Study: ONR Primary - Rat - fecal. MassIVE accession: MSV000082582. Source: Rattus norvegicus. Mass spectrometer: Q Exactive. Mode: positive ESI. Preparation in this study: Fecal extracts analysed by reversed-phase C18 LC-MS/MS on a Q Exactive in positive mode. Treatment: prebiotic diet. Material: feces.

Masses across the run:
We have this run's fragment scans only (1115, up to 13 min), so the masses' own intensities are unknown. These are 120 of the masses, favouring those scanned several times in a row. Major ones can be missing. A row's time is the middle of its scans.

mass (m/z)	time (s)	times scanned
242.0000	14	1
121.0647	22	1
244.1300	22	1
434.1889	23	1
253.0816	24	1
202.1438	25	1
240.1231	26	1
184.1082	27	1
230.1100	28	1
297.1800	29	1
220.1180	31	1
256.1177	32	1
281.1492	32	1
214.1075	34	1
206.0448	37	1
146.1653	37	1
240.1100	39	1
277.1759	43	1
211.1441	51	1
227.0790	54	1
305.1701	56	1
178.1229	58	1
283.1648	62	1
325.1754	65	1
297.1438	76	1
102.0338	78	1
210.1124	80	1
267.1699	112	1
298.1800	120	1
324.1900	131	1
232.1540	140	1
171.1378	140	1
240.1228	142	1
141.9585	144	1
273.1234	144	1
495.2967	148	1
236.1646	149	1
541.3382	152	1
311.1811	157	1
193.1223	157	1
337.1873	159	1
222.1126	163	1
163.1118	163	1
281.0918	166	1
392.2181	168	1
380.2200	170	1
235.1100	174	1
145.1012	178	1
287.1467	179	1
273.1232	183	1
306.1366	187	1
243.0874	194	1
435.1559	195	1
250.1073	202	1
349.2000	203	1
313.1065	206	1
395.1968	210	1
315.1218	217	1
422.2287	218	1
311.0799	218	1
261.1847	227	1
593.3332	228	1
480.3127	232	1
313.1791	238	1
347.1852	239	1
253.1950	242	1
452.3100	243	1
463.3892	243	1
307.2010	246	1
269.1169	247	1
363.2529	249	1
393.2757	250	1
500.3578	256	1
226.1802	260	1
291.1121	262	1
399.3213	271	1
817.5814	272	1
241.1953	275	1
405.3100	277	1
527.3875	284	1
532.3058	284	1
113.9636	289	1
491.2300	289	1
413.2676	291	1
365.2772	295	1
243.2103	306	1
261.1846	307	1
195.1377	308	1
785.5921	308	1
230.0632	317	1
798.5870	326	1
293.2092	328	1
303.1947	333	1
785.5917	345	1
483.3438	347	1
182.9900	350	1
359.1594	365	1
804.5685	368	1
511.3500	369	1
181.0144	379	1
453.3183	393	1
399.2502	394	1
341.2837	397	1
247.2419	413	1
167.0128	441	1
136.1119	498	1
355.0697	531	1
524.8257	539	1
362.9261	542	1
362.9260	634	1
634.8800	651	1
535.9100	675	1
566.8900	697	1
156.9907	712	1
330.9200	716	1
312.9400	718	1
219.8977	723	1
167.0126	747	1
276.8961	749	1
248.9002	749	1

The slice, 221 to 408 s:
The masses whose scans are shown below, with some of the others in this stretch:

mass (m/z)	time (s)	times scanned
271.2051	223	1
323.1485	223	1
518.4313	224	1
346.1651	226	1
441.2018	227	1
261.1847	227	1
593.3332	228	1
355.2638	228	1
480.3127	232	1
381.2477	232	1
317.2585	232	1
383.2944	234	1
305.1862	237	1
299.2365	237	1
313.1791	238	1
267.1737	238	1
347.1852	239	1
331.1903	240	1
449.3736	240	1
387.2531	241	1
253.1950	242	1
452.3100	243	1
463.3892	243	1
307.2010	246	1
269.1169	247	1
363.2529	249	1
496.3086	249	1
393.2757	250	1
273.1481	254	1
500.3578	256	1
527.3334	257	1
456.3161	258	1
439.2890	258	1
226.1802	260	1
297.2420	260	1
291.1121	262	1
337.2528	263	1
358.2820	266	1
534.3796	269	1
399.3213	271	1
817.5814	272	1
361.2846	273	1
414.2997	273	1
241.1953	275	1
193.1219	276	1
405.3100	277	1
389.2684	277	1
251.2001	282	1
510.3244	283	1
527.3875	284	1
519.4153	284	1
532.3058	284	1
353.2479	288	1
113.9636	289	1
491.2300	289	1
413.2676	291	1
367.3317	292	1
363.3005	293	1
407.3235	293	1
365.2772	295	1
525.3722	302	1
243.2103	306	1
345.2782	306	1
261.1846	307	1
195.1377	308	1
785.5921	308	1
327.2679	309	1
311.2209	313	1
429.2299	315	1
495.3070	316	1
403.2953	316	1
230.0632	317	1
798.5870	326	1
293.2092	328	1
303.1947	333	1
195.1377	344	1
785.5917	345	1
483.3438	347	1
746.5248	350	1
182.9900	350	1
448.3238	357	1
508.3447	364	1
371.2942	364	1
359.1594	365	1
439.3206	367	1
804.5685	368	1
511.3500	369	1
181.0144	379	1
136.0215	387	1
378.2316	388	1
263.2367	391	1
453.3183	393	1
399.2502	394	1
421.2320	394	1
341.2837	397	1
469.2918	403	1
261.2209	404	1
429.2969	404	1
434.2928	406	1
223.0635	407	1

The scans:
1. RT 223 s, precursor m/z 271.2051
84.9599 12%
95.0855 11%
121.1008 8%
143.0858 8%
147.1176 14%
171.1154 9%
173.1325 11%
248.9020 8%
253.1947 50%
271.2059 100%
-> Ion formula C19H27O+; adduct and structure open.
Peak formulas, by exact mass: m/z 95.0855 C7H11+ loss of C12H16O; m/z 121.1008 C9H13+ loss of C10H14O; m/z 143.0858 C11H11+ loss of C8H16O; m/z 147.1176 C11H15+ loss of C8H12O; m/z 173.1325 C13H17+ loss of C6H10O; m/z 253.1947 C19H25+ loss of H2O; m/z 271.2059 C19H27O+ precursor
Chance of each structure: CC1=CC2=CCC3C(CCC4(C)C(=O)CCC34)C2CC1 as [M+H]+ (0.13); Dehydroepiandrosterone, CC12CCC3C(CC=C4CC(O)CCC43C)C1CCC2=O as [M+H-H2O]+ (0.08); Androsta-3,5-dien-17-one, CC12CCC3C(CC=C4C=CCCC43C)C1CCC2=O as [M+H]+ (0.05); something else (0.74)

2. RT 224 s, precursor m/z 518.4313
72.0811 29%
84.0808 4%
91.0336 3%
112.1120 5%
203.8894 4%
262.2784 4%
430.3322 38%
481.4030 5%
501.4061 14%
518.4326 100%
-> Ion formula C31H56N3O3+; adduct and structure open. Likely class: Steroids and steroid derivatives.
Peak formulas, by exact mass: m/z 72.0811 C4H10N+; m/z 84.0808 C5H10N+; m/z 112.1120 C7H14N+; m/z 430.3322 C27H44NO3+ loss of C4H12N2; m/z 481.4030 C31H51N3O+•; m/z 501.4061 C31H53N2O3+ loss of NH3; m/z 518.4326 C31H56N3O3+ precursor

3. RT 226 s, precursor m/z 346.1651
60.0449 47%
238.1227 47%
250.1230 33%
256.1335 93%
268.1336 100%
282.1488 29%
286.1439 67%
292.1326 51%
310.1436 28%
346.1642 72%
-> Likely formula C19H23NO5 ([M+H]+, ion C19H24NO5+).
Peak formulas, by exact mass: m/z 60.0449 C2H6NO+; m/z 238.1227 C16H16NO+ loss of C3H8O4; m/z 250.1230 C17H16NO+; m/z 256.1335 C16H18NO2+ loss of C3H6O3; m/z 268.1336 C17H18NO2+ loss of C2H6O3; m/z 282.1488 C18H20NO2+ loss of CH2O2 + H2O; m/z 286.1439 C17H20NO3+ loss of C2H4O2; m/z 292.1326 C19H18NO2+ loss of 3 H2O; m/z 310.1436 C19H20NO3+ loss of 2 H2O; m/z 346.1642 C19H24NO5+ precursor

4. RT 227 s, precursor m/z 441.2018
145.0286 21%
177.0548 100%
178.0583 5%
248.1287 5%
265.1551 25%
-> C24H28N2O6, seen as [M+H]+. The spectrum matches Diferuloyl putrescine, COc1cc(C=CC(=O)NCCCCNC(=O)C=Cc2ccc(O)c(OC)c2)ccc1O (MSI level 2). Class: Benzenoids / Phenols.
Peak formulas, by exact mass: m/z 145.0286 C9H5O2+; m/z 177.0548 C10H9O3+ feruloyl acylium; m/z 248.1287 C14H18NO3+ from *CCCCNC(=O)C=Cc1ccc(O)c(OC)c1; m/z 265.1551 C14H21N2O3+ from *NCCCCNC(=O)C=Cc1ccc(O)c(OC)c1

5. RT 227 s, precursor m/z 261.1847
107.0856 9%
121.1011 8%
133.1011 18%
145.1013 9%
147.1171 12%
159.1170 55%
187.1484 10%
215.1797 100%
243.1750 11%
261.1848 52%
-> Likely formula C17H24O2 ([M+H]+, ion C17H25O2+).
Peak formulas, by exact mass: m/z 107.0856 C8H11+ loss of C9H14O2; m/z 121.1011 C9H13+ loss of C8H12O2; m/z 133.1011 C10H13+ loss of C7H12O2; m/z 145.1013 C11H13+ loss of C6H12O2; m/z 147.1171 C11H15+ loss of C6H10O2; m/z 159.1170 C12H15+ loss of C5H10O2; m/z 187.1484 C14H19+ loss of C3H6O2; m/z 215.1797 C16H23+ loss of CH2O2; m/z 243.1750 C17H23O+ loss of H2O; m/z 261.1848 C17H25O2+ precursor

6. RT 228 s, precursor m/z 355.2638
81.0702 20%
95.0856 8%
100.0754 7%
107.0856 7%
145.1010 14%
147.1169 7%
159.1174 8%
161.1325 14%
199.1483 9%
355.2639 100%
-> Ion formula C24H35O2+; adduct and structure open. Likely class: Steroids and steroid derivatives.
Peak formulas, by exact mass: m/z 81.0702 C6H9+; m/z 95.0856 C7H11+; m/z 107.0856 C8H11+; m/z 145.1010 C11H13+; m/z 147.1169 C11H15+; m/z 159.1174 C12H15+ loss of C12H20O2; m/z 161.1325 C12H17+ loss of C12H18O2; m/z 199.1483 C15H19+ loss of C9H16O2; m/z 355.2639 C24H35O2+ precursor
Chance of each structure for C24H38O4 [M+H-2H2O]+: Apocholic acid, CC(CCC(=O)O)C1CCC2=C3CCC4CC(O)CCC4(C)C3CC(O)C21C (0.07); 3a,7k-chenodeoxy-cholic-acid, CC(CCC(=O)O)C1CCC2C3C(=O)CC4CC(O)CCC4(C)C3CCC12C (0.04); something else (0.89)

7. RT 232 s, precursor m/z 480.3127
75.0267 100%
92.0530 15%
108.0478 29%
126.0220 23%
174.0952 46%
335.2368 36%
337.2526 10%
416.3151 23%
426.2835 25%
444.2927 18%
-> Ion formula C27H46NO4S+; adduct and structure open. Likely class: Steroids and steroid derivatives.
Peak formulas, by exact mass: m/z 75.0267 C3H7S+; m/z 92.0530 C3H10NS+; m/z 108.0478 C3H10NOS+; m/z 126.0220 C2H8NO3S+; m/z 174.0952 C8H16NOS+; m/z 335.2368 C24H31O+; m/z 337.2526 C24H33O+; m/z 416.3151 C26H42NO3+ loss of CH4OS; m/z 426.2835 C27H40NOS+ loss of 3 H2O; m/z 444.2927 C27H42NO2S+ loss of 2 H2O
Chance of each structure for C27H45NO4S [M+H]+: CSCCNC(=O)CCC(C)C1CCC2C3C(=O)CC4CC(O)CCC4(C)C3CC(O)C12C (0.33); CSCCNC(=O)CCC(C)C1CCC2C3C(=O)C(O)C4CC(O)CCC4(C)C3CCC12C (in silico) (0.11); something else (0.56)

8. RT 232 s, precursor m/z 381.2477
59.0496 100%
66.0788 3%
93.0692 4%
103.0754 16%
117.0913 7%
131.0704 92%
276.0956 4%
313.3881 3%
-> Likely formula C18H36O8 ([M+H]+, ion C18H37O8+). Likely class: Organooxygen compounds.
Peak formulas, by exact mass: m/z 59.0496 C3H7O+; m/z 103.0754 C5H11O2+; m/z 117.0913 C6H13O2+; m/z 131.0704 C6H11O3+
Chance of each structure for C18H36O8 [M+H]+: CC(O)COC(C)COC(C)COC(C)COC(C)COC(C)C(=O)O (in silico) (0.18); CC(O)COC(C)COC(C)COC(C)C(=O)OC(C)COC(C)CO (0.05); CC(O)COC(C)COC(C)COC(C)COC(C)COCCC(=O)O (0.03); something else (0.74)

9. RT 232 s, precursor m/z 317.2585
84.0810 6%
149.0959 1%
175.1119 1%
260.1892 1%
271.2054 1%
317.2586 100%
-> Ion formula C20H33N2O+; adduct and structure open.
Peak formulas, by exact mass: m/z 84.0810 C5H10N+; m/z 149.0959 C10H13O+ loss of C10H20N2; m/z 175.1119 C12H15O+ loss of C8H18N2; m/z 260.1892 C16H24N2O+•; m/z 271.2054 C19H27O+ loss of CH6N2; m/z 317.2586 C20H33N2O+ precursor

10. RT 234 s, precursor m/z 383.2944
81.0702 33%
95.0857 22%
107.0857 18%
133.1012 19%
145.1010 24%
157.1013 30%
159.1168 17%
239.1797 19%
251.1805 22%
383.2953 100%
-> Ion formula C26H39O2+; adduct and structure open. Likely class: Steroids and steroid derivatives.
Peak formulas, by exact mass: m/z 81.0702 C6H9+; m/z 95.0857 C7H11+; m/z 107.0857 C8H11+; m/z 133.1012 C10H13+; m/z 145.1010 C11H13+; m/z 157.1013 C12H13+; m/z 159.1168 C12H15+; m/z 239.1797 C18H23+ loss of C8H16O2; m/z 251.1805 C19H23+ loss of C7H16O2; m/z 383.2953 C26H39O2+ precursor

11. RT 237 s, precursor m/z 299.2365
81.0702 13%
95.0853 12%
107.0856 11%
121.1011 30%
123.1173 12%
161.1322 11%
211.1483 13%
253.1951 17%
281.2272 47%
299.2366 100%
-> Ion formula C21H31O+; adduct and structure open. Likely class: Steroids and steroid derivatives.
Peak formulas, by exact mass: m/z 81.0702 C6H9+; m/z 95.0853 C7H11+; m/z 107.0856 C8H11+ loss of C13H20O; m/z 121.1011 C9H13+ loss of C12H18O; m/z 123.1173 C9H15+ loss of C12H16O; m/z 161.1322 C12H17+ loss of C9H14O; m/z 211.1483 C16H19+ loss of C5H12O; m/z 253.1951 C19H25+ loss of C2H6O; m/z 281.2272 C21H29+ loss of H2O; m/z 299.2366 C21H31O+ precursor
Chance of each structure for C21H32O2 [M+H-H2O]+: 5beta-pregnan-3,20-dione, CC(=O)C1CCC2C3CCC4CC(=O)CCC4(C)C3CCC12C (0.39); CCC1CCC2C3=CC=C4CC(O)CC(O)C4(C)C3CCC12C (0.06); C=CC1(O)CCC2(C)C(CCC3C4CCC(=O)C4(C)CCC32)C1 (0.06); something else (0.49)

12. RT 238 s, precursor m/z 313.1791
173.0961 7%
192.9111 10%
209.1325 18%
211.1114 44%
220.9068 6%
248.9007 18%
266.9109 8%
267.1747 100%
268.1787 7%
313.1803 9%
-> Ion formula C20H25O3+; adduct and structure open.
Peak formulas, by exact mass: m/z 173.0961 C12H13O+ loss of C8H12O2; m/z 209.1325 C16H17+ loss of C4H8O3; m/z 211.1114 C15H15O+ loss of C5H10O2; m/z 267.1747 C19H23O+ loss of CH2O2; m/z 313.1803 C20H25O3+ precursor

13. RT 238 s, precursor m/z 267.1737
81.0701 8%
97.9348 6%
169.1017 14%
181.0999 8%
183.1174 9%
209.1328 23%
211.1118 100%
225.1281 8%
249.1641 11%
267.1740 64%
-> Ion formula C19H23O+; adduct and structure open.
Peak formulas, by exact mass: m/z 81.0701 C6H9+ loss of C13H14O; m/z 169.1017 C13H13+ loss of C6H10O; m/z 183.1174 C14H15+ loss of C5H8O; m/z 209.1328 C16H17+ loss of C3H6O; m/z 211.1118 C15H15O+ loss of C4H8; m/z 225.1281 C16H17O+ loss of C3H6; m/z 249.1641 C19H21+ loss of H2O; m/z 267.1740 C19H23O+ precursor

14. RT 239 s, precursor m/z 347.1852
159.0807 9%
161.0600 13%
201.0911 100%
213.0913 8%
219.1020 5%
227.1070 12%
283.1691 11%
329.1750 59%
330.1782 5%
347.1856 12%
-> Ion formula C20H27O5+; adduct and structure open. Likely class: Prenol lipids.
Peak formulas, by exact mass: m/z 159.0807 C11H11O+ loss of C9H16O4; m/z 161.0600 C10H9O2+ loss of C10H18O3; m/z 201.0911 C13H13O2+ loss of C7H14O3; m/z 213.0913 C14H13O2+ loss of C6H14O3; m/z 219.1020 C13H15O3+ loss of C7H12O2; m/z 227.1070 C15H15O2+ loss of C5H12O3; m/z 283.1691 C19H23O2+ loss of CH2O2 + H2O; m/z 329.1750 C20H25O4+ loss of H2O; m/z 347.1856 C20H27O5+ precursor

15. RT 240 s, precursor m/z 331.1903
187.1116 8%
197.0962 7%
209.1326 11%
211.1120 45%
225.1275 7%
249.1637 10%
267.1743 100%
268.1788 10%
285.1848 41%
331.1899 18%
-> Tentatively 15-Hydroxy-7-oxodehydroabietic acid, CC(C)(O)c1ccc2c(c1)C(=O)CC1C(C)(C(=O)O)CCCC21C or a related isomer (C20H26O4, [M+H]+). Likely class: Prenol lipids.
Peak formulas, by exact mass: m/z 187.1116 C13H15O+ loss of C7H12O3; m/z 197.0962 C14H13O+ loss of C6H14O3; m/z 209.1326 C16H17+ loss of C4H10O4; m/z 211.1120 C15H15O+ loss of C5H12O3; m/z 225.1275 C16H17O+ loss of C4H10O3; m/z 249.1637 C19H21+; m/z 267.1743 C19H23O+ loss of CH2O2 + H2O; m/z 285.1848 C19H25O2+ loss of CH2O2; m/z 331.1899 C20H27O4+ precursor
Chance of each structure for C20H26O4 [M+H]+: 15-Hydroxy-7-oxodehydroabietic acid, CC(C)(O)c1ccc2c(c1)C(=O)CC1C(C)(C(=O)O)CCCC21C (0.25); C=C(CO)c1ccc2c(c1)C(O)CC1C(C)(C(=O)O)CCCC21C (0.12); something else (0.63)

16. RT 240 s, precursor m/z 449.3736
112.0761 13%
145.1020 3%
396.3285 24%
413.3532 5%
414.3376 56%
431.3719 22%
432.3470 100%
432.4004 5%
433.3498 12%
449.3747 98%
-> Likely formula C27H48N2O3 ([M+H]+, ion C27H49N2O3+). Likely class: Steroids and steroid derivatives.
Peak formulas, by exact mass: m/z 112.0761 C6H10NO+; m/z 413.3532 C27H45N2O+ loss of 2 H2O; m/z 414.3376 C27H44NO2+ loss of H2O + NH3; m/z 432.3470 C27H46NO3+ loss of NH3; m/z 449.3747 C27H49N2O3+ precursor
Chance of each structure for C27H48N2O3 [M+H]+: CC(CCC(=O)NCCCN)C1CCC2C3CCC4CC(O)CCC4(C)C3CC(O)C12C (in silico) (0.10); CC(CCC(=O)NCCCN)C1CCC2C3C(O)CC4CCCCC4(C)C3CC(O)C12C (in silico) (0.09); something else (0.81)

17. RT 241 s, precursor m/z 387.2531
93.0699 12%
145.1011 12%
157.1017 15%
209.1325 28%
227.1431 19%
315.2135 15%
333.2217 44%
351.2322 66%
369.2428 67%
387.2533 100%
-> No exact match. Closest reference: 3alpha,6beta,7beta,12alpha-Tetrahydroxy-5beta-cholan-24-oic Acid, CC(CCC(=O)O)C1CCC2C3C(O)C(O)C4CC(O)CCC4(C)C3CC(O)C12C ([M+H-2H2O]+ 389.2686), shifted by -2.0157 (-H2). Ion formula C24H35O4+. The formula is firmer than the structure.
Peak formulas, by exact mass: m/z 93.0699 C7H9+; m/z 145.1011 C11H13+; m/z 157.1017 C12H13+; m/z 209.1325 C16H17+ loss of C8H18O4; m/z 227.1431 C16H19O+ loss of C8H16O3; m/z 333.2217 C24H29O+ loss of 3 H2O; m/z 351.2322 C24H31O2+ loss of 2 H2O; m/z 369.2428 C24H33O3+ loss of H2O; m/z 387.2533 C24H35O4+ precursor

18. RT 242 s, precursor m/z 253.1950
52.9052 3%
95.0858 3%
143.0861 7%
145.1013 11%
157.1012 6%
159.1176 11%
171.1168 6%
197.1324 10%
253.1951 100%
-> Ion formula C19H25+; adduct and structure open. May be an in-source fragment.
Peak formulas, by exact mass: m/z 95.0858 C7H11+ loss of C12H14; m/z 143.0861 C11H11+ loss of C8H14; m/z 145.1013 C11H13+ loss of C8H12; m/z 157.1012 C12H13+ loss of C7H12; m/z 159.1176 C12H15+ loss of C7H10; m/z 171.1168 C13H15+ loss of C6H10; m/z 197.1324 C15H17+ loss of C4H8; m/z 253.1951 C19H25+ precursor

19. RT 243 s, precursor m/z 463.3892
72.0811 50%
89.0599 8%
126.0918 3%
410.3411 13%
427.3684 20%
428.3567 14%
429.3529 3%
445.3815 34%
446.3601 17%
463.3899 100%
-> Likely formula C28H50N2O3 ([M+H]+, ion C28H51N2O3+). Likely class: Steroids and steroid derivatives.
Peak formulas, by exact mass: m/z 72.0811 C4H10N+; m/z 126.0918 C7H12NO+; m/z 410.3411 C28H44NO+ loss of 2 H2O + NH3; m/z 427.3684 C28H47N2O+ loss of 2 H2O; m/z 463.3899 C28H51N2O3+ precursor

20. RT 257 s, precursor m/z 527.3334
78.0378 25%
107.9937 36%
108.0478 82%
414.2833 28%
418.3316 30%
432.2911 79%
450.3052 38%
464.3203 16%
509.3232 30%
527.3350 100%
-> Precursor loses H2O to 509.3232. No confident formula. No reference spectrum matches.

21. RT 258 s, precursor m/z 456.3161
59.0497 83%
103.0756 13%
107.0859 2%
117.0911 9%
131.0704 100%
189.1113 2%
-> Likely formula C21H42O9 ([M+NH4]+, ion C21H46NO9+). Likely class: Organooxygen compounds.
Peak formulas, by exact mass: m/z 59.0497 C3H7O+; m/z 103.0756 C5H11O2+; m/z 117.0911 C6H13O2+; m/z 131.0704 C6H11O3+
Chance of each structure for C21H42O9 [M+NH4]+: CC(O)COC(C)COC(C)COC(C)COC(C)COC(C)COC(C)C(=O)O (in silico) (0.15); CC(O)COC(C)COC(C)COC(C)COC(C)COC(C)COCCC(=O)O (0.05); something else (0.80)

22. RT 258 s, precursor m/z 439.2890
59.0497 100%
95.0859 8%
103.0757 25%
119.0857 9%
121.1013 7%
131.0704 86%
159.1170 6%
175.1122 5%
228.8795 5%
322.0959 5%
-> Appears at about the same time as scan 21, and together they fit one molecule, C21H42O9, as [M+NH4]+ there and [M+H]+ here. So this ion is probably C21H43O9+.
Peak formulas, by exact mass: m/z 59.0497 C3H7O+; m/z 95.0859 C7H11+; m/z 103.0757 C5H11O2+; m/z 119.0857 C9H11+; m/z 121.1013 C9H13+; m/z 131.0704 C6H11O3+; m/z 159.1170 C12H15+; m/z 175.1122 C12H15O+
Chance of each structure for C21H42O9 [M+H]+: CC(O)COC(C)COC(C)COC(C)COC(C)COC(C)COC(C)C(=O)O (in silico) (0.17); CC(O)COC(C)COC(C)COC(C)COC(C)COC(C)COCCC(=O)O (0.08); something else (0.75)

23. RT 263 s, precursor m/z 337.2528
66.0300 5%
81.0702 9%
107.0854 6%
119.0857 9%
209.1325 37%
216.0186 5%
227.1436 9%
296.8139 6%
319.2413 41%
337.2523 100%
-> Tentative composition C24H33O+.
Peak formulas, by exact mass: m/z 81.0702 C6H9+; m/z 107.0854 C8H11+; m/z 119.0857 C9H11+; m/z 209.1325 C16H17+ loss of C8H16O; m/z 227.1436 C16H19O+ loss of C8H14; m/z 319.2413 C24H31+ loss of H2O; m/z 337.2523 C24H33O+ precursor

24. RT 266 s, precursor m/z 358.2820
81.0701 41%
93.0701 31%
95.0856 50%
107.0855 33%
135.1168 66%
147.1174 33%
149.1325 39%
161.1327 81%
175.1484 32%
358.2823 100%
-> Tentative composition C24H37O2+. What was isolated is the M+1 isotope of that ion.

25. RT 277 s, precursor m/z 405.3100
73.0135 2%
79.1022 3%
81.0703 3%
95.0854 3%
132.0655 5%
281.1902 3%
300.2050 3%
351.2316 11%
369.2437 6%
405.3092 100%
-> Tentative composition C22H42N2NaO3+. Another ion of the same compound would help confirm this.

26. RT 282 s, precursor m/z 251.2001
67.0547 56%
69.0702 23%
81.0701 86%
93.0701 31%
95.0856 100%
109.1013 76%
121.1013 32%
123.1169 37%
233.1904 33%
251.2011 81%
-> Ion formula C16H27O2+; adduct and structure open. Likely class: Fatty Acyls.
Peak formulas, by exact mass: m/z 67.0547 C5H7+ loss of C11H20O2; m/z 69.0702 C5H9+ loss of C11H18O2; m/z 81.0701 C6H9+ loss of C10H18O2; m/z 93.0701 C7H9+ loss of C9H18O2; m/z 95.0856 C7H11+ loss of C9H16O2; m/z 109.1013 C8H13+ loss of C8H14O2; m/z 121.1013 C9H13+ loss of C7H14O2; m/z 123.1169 C9H15+ loss of C7H12O2; m/z 233.1904 C16H25O+ loss of H2O; m/z 251.2011 C16H27O2+ precursor

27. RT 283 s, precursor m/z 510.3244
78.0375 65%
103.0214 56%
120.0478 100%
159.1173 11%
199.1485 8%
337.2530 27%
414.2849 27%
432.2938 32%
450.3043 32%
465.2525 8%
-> Likely formula C28H47NO5S ([M+H]+, ion C28H48NO5S+). Likely class: Steroids and steroid derivatives.
Peak formulas, by exact mass: m/z 78.0375 C2H8NS+; m/z 103.0214 C4H7OS+; m/z 120.0478 C4H10NOS+; m/z 159.1173 C12H15+; m/z 199.1485 C15H19+; m/z 432.2938 C26H42NO2S+ loss of C2H6O3; m/z 450.3043 C26H44NO3S+ loss of C2H4O2
Chance of each structure for C28H47NO5S [M+H]+: CC(=O)SCCNC(=O)CCC(C)C1CCC2C3C(O)C(O)C4CC(O)CCC4(C)C3CCC12C (in silico) (0.15); CC(=O)NCCSC(=O)CCC(C)C1CCC2C3C(O)C(O)C4CC(O)CCC4(C)C3CCC12C (in silico) (0.05); something else (0.80)

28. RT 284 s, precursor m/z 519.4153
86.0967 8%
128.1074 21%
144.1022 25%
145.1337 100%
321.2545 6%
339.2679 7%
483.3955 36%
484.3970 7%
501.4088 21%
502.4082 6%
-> Likely formula C31H54N2O4 ([M+H]+, ion C31H55N2O4+). Likely class: Steroids and steroid derivatives.
Peak formulas, by exact mass: m/z 86.0967 C5H12N+; m/z 128.1074 C7H14NO+; m/z 144.1022 C7H14NO2+; m/z 145.1337 C7H17N2O+; m/z 321.2545 C19H33N2O2+ loss of C12H22O2; m/z 483.3955 C31H51N2O2+ loss of 2 H2O
Chance of each structure for C31H54N2O4 [M+H]+: CC(=O)NCCCCCNC(=O)CCC(C)C1CCC2C3CCC4CC(O)CCC4(C)C3CC(O)C12C (in silico) (0.20); CC(=O)NCCCCCNC(=O)CCC(C)C1CCC2C3CC(O)C4CC(O)CCC4(C)C3CCC12C (in silico) (0.04); something else (0.76)

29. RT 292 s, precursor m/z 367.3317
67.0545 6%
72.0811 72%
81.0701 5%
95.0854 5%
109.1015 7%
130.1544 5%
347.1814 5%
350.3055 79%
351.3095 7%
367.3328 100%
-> Ion formula C22H43N2O2+; adduct and structure open.
Peak formulas, by exact mass: m/z 67.0545 C5H7+; m/z 72.0811 C4H10N+; m/z 81.0701 C6H9+; m/z 95.0854 C7H11+; m/z 109.1015 C8H13+; m/z 350.3055 C22H40NO2+ loss of NH3; m/z 367.3328 C22H43N2O2+ precursor

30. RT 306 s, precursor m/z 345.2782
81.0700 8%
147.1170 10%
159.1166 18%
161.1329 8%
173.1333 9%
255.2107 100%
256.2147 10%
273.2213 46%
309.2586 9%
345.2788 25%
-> Ion formula C23H37O2+; adduct and structure open. Likely class: Steroids and steroid derivatives.
Peak formulas, by exact mass: m/z 81.0700 C6H9+; m/z 147.1170 C11H15+ loss of C12H22O2; m/z 159.1166 C12H15+ loss of C11H22O2; m/z 161.1329 C12H17+ loss of C11H20O2; m/z 173.1333 C13H17+ loss of C10H20O2; m/z 255.2107 C19H27+ loss of C4H10O2; m/z 273.2213 C19H29O+ loss of C4H8O; m/z 309.2586 C23H33+ loss of 2 H2O; m/z 345.2788 C23H37O2+ precursor

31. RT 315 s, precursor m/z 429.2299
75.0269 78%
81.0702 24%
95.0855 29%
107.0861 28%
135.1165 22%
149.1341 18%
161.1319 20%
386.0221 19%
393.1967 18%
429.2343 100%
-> Small ions: 135.1165 C10H15+, 107.0861 C8H11+, 95.0855 C7H11+, 81.0702 C6H9+. Ranked ion formulas (unconfirmed): C22H37O6S+ 0.11. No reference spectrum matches.

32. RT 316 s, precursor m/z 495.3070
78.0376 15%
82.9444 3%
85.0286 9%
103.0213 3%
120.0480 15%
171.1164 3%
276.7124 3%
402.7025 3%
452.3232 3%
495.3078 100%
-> Ion formula C29H44NaO5+; adduct and structure open. Another ion of the same compound would help confirm this.

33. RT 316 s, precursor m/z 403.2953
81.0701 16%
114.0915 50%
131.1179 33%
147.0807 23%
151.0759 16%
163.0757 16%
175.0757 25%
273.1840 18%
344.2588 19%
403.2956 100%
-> Tentative composition C24H39N2O3+.
Peak formulas, by exact mass: m/z 81.0701 C6H9+; m/z 114.0915 C6H12NO+; m/z 131.1179 C6H15N2O+; m/z 147.0807 C10H11O+; m/z 151.0759 C9H11O2+; m/z 163.0757 C10H11O2+; m/z 175.0757 C11H11O2+; m/z 273.1840 C18H25O2+ loss of C6H14N2O; m/z 344.2588 C22H34NO2+ loss of C2H5NO; m/z 403.2956 C24H39N2O3+ precursor

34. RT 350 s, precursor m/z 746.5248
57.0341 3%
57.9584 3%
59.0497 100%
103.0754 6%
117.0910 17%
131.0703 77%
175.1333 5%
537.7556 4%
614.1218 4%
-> Likely formula C36H72O14 ([M+NH4]+, ion C36H76NO14+). Likely class: Organooxygen compounds.
Peak formulas, by exact mass: m/z 59.0497 C3H7O+; m/z 103.0754 C5H11O2+; m/z 117.0910 C6H13O2+; m/z 131.0703 C6H11O3+; m/z 175.1333 C9H19O3+
Chance of each structure for C36H72O14 [M+NH4]+: CC(O)COC(C)COC(C)COC(C)COC(C)COC(C)COC(C)COC(C)COC(C)COC(C)COC(C)COCCC(=O)O (0.16); something else (0.84)

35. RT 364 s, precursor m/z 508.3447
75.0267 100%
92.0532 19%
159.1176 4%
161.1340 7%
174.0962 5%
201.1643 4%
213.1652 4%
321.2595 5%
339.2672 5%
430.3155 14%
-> Likely formula C29H49NO4S ([M+H]+, ion C29H50NO4S+). Likely class: Steroids and steroid derivatives.
Peak formulas, by exact mass: m/z 75.0267 C3H7S+; m/z 92.0532 C3H10NS+; m/z 159.1176 C12H15+; m/z 339.2672 C24H35O+; m/z 430.3155 C27H44NOS+ loss of C2H6O3
Chance of each structure for C29H49NO4S [M+H]+: CSCCNC(=O)CCC(C)C1CCC2C3C(OC(C)=O)CC4CC(O)CCC4(C)C3CCC12C (in silico) (0.12); CSCCNC(=O)CCC(C)C1CCC2C3C(O)CC4CC(OC(C)=O)CCC4(C)C3CCC12C (in silico) (0.06); something else (0.82)

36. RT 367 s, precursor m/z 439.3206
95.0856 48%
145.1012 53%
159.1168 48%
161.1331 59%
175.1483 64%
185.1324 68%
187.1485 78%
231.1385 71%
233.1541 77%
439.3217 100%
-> Ion formula C29H43O3+; adduct and structure open.
Peak formulas, by exact mass: m/z 95.0856 C7H11+; m/z 145.1012 C11H13+; m/z 159.1168 C12H15+; m/z 161.1331 C12H17+; m/z 175.1483 C13H19+; m/z 185.1324 C14H17+; m/z 187.1485 C14H19+; m/z 231.1385 C15H19O2+; m/z 233.1541 C15H21O2+; m/z 439.3217 C29H43O3+ precursor

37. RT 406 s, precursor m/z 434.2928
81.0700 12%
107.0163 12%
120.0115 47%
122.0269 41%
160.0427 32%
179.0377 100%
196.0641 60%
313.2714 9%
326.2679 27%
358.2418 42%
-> Likely formula C22H43NO5S ([M+H]+, ion C22H44NO5S+). Likely class: Carboxylic acids and derivatives.
Peak formulas, by exact mass: m/z 81.0700 C6H9+; m/z 107.0163 C3H7O2S+; m/z 120.0115 C3H6NO2S+; m/z 122.0269 C3H8NO2S+; m/z 160.0427 C6H10NO2S+; m/z 179.0377 C6H11O4S+; m/z 196.0641 C6H14NO4S+; m/z 326.2679 C19H36NO3+ loss of C3H8O2S; m/z 358.2418 C19H36NO3S+ loss of C3H8O2
Chance of each structure for C22H43NO5S [M+H]+: CCCCCCCCCCCCCCCC(=O)NC(CSCC(O)CO)C(=O)O (0.50); CCCCCCCCCCCCCCCC(=O)NC(CSC(CO)CO)C(=O)O (0.09); something else (0.41)

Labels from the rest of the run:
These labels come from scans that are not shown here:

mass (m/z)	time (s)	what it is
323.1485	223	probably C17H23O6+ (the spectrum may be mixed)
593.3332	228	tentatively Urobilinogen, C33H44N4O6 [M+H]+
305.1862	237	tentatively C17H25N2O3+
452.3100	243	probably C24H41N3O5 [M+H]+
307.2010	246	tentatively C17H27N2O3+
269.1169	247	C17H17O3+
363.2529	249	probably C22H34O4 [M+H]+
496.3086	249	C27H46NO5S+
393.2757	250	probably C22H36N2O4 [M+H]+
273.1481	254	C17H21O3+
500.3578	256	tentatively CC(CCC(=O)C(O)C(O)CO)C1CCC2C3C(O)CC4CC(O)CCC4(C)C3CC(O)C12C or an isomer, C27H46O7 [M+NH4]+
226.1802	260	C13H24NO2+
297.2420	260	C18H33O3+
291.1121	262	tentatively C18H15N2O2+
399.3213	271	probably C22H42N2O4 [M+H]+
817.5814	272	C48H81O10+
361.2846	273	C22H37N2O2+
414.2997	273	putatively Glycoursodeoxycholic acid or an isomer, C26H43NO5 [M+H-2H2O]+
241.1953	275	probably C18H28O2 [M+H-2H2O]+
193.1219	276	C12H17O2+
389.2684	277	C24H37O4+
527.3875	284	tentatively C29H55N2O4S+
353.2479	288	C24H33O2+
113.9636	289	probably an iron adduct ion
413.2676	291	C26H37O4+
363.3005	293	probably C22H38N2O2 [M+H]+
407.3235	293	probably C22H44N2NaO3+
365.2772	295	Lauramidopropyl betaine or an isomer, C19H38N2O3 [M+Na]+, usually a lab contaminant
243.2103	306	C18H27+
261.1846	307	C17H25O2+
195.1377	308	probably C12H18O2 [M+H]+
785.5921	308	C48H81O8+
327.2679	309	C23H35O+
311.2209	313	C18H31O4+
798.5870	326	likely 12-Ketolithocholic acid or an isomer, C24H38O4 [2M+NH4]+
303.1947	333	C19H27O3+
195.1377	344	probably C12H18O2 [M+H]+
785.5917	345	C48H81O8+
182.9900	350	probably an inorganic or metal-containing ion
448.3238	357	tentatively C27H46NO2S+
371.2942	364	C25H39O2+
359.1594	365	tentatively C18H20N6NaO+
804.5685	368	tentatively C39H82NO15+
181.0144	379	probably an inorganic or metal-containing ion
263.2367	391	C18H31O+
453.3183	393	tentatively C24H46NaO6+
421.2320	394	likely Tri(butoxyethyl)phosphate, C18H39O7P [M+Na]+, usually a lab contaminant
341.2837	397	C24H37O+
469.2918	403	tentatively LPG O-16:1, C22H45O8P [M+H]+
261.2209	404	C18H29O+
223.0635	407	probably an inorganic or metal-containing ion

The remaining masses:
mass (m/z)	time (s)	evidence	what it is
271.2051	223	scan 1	C19H27O+
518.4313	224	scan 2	C31H56N3O3+
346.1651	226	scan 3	probably C19H23NO5 [M+H]+
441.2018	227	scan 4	putatively Diferuloyl putrescine, C24H28N2O6 [M+H]+
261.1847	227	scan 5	probably C17H24O2 [M+H]+
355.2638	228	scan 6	C24H35O2+
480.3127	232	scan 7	C27H46NO4S+
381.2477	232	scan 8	probably C18H36O8 [M+H]+
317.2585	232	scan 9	C20H33N2O+
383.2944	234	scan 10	C26H39O2+
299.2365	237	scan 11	C21H31O+
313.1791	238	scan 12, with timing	probably [M+H-H2O]+ of the molecule that gives 331.1903 (tentatively 15-Hydroxy-7-oxodehydroabietic acid or an isomer)
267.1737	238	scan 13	C19H23O+
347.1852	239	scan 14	C20H27O5+
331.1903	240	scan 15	tentatively 15-Hydroxy-7-oxodehydroabietic acid or an isomer, C20H26O4 [M+H]+
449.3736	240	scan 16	probably C27H48N2O3 [M+H]+
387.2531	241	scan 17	C24H35O4+
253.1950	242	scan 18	C19H25+
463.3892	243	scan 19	probably C28H50N2O3 [M+H]+
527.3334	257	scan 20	unassigned
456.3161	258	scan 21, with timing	probably [M+NH4]+ of the molecule that gives 439.2890 (C21H42O9)
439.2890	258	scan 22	probably C21H42O9 [M+H]+
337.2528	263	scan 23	tentatively C24H33O+
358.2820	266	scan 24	perhaps an isotope peak of C24H37O2+
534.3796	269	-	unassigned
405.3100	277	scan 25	tentatively C22H42N2NaO3+
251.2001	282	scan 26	C16H27O2+
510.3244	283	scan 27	probably C28H47NO5S [M+H]+
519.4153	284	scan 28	probably C31H54N2O4 [M+H]+
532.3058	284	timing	probably [M+Na]+ of the molecule that gives 510.3244 (C28H47NO5S)
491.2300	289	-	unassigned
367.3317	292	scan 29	C22H43N2O2+
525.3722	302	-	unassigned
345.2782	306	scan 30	C23H37O2+
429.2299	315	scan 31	unassigned
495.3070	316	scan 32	probably C29H44NaO5+
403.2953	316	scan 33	tentatively C24H39N2O3+
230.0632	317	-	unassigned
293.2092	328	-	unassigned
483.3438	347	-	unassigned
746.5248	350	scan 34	probably C36H72O14 [M+NH4]+
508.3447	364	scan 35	probably C29H49NO4S [M+H]+
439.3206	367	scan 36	C29H43O3+
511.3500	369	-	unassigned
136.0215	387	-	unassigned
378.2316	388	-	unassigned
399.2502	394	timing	probably [M+H]+ of the molecule that gives 421.2320 (likely Tri(butoxyethyl)phosphate), usually a lab contaminant
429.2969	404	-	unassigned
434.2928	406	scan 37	probably C22H43NO5S [M+H]+

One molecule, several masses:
- At 240 s, 2 masses probably come from one molecule, tentatively 15-Hydroxy-7-oxodehydroabietic acid or an isomer (C20H26O4): 331.1903 [M+H]+ and 313.1791 [M+H-H2O]+.
- At 258 s, 2 masses probably come from one molecule, C21H42O9: 439.2890 [M+H]+ and 456.3161 [M+NH4]+.
- At 283 s, 2 masses probably come from one molecule, C28H47NO5S: 510.3244 [M+H]+ and 532.3058 [M+Na]+.
- At 394 s, 2 masses probably come from one molecule, likely Tri(butoxyethyl)phosphate (C18H39O7P), usually a lab contaminant: 421.2320 [M+Na]+ and 399.2502 [M+H]+.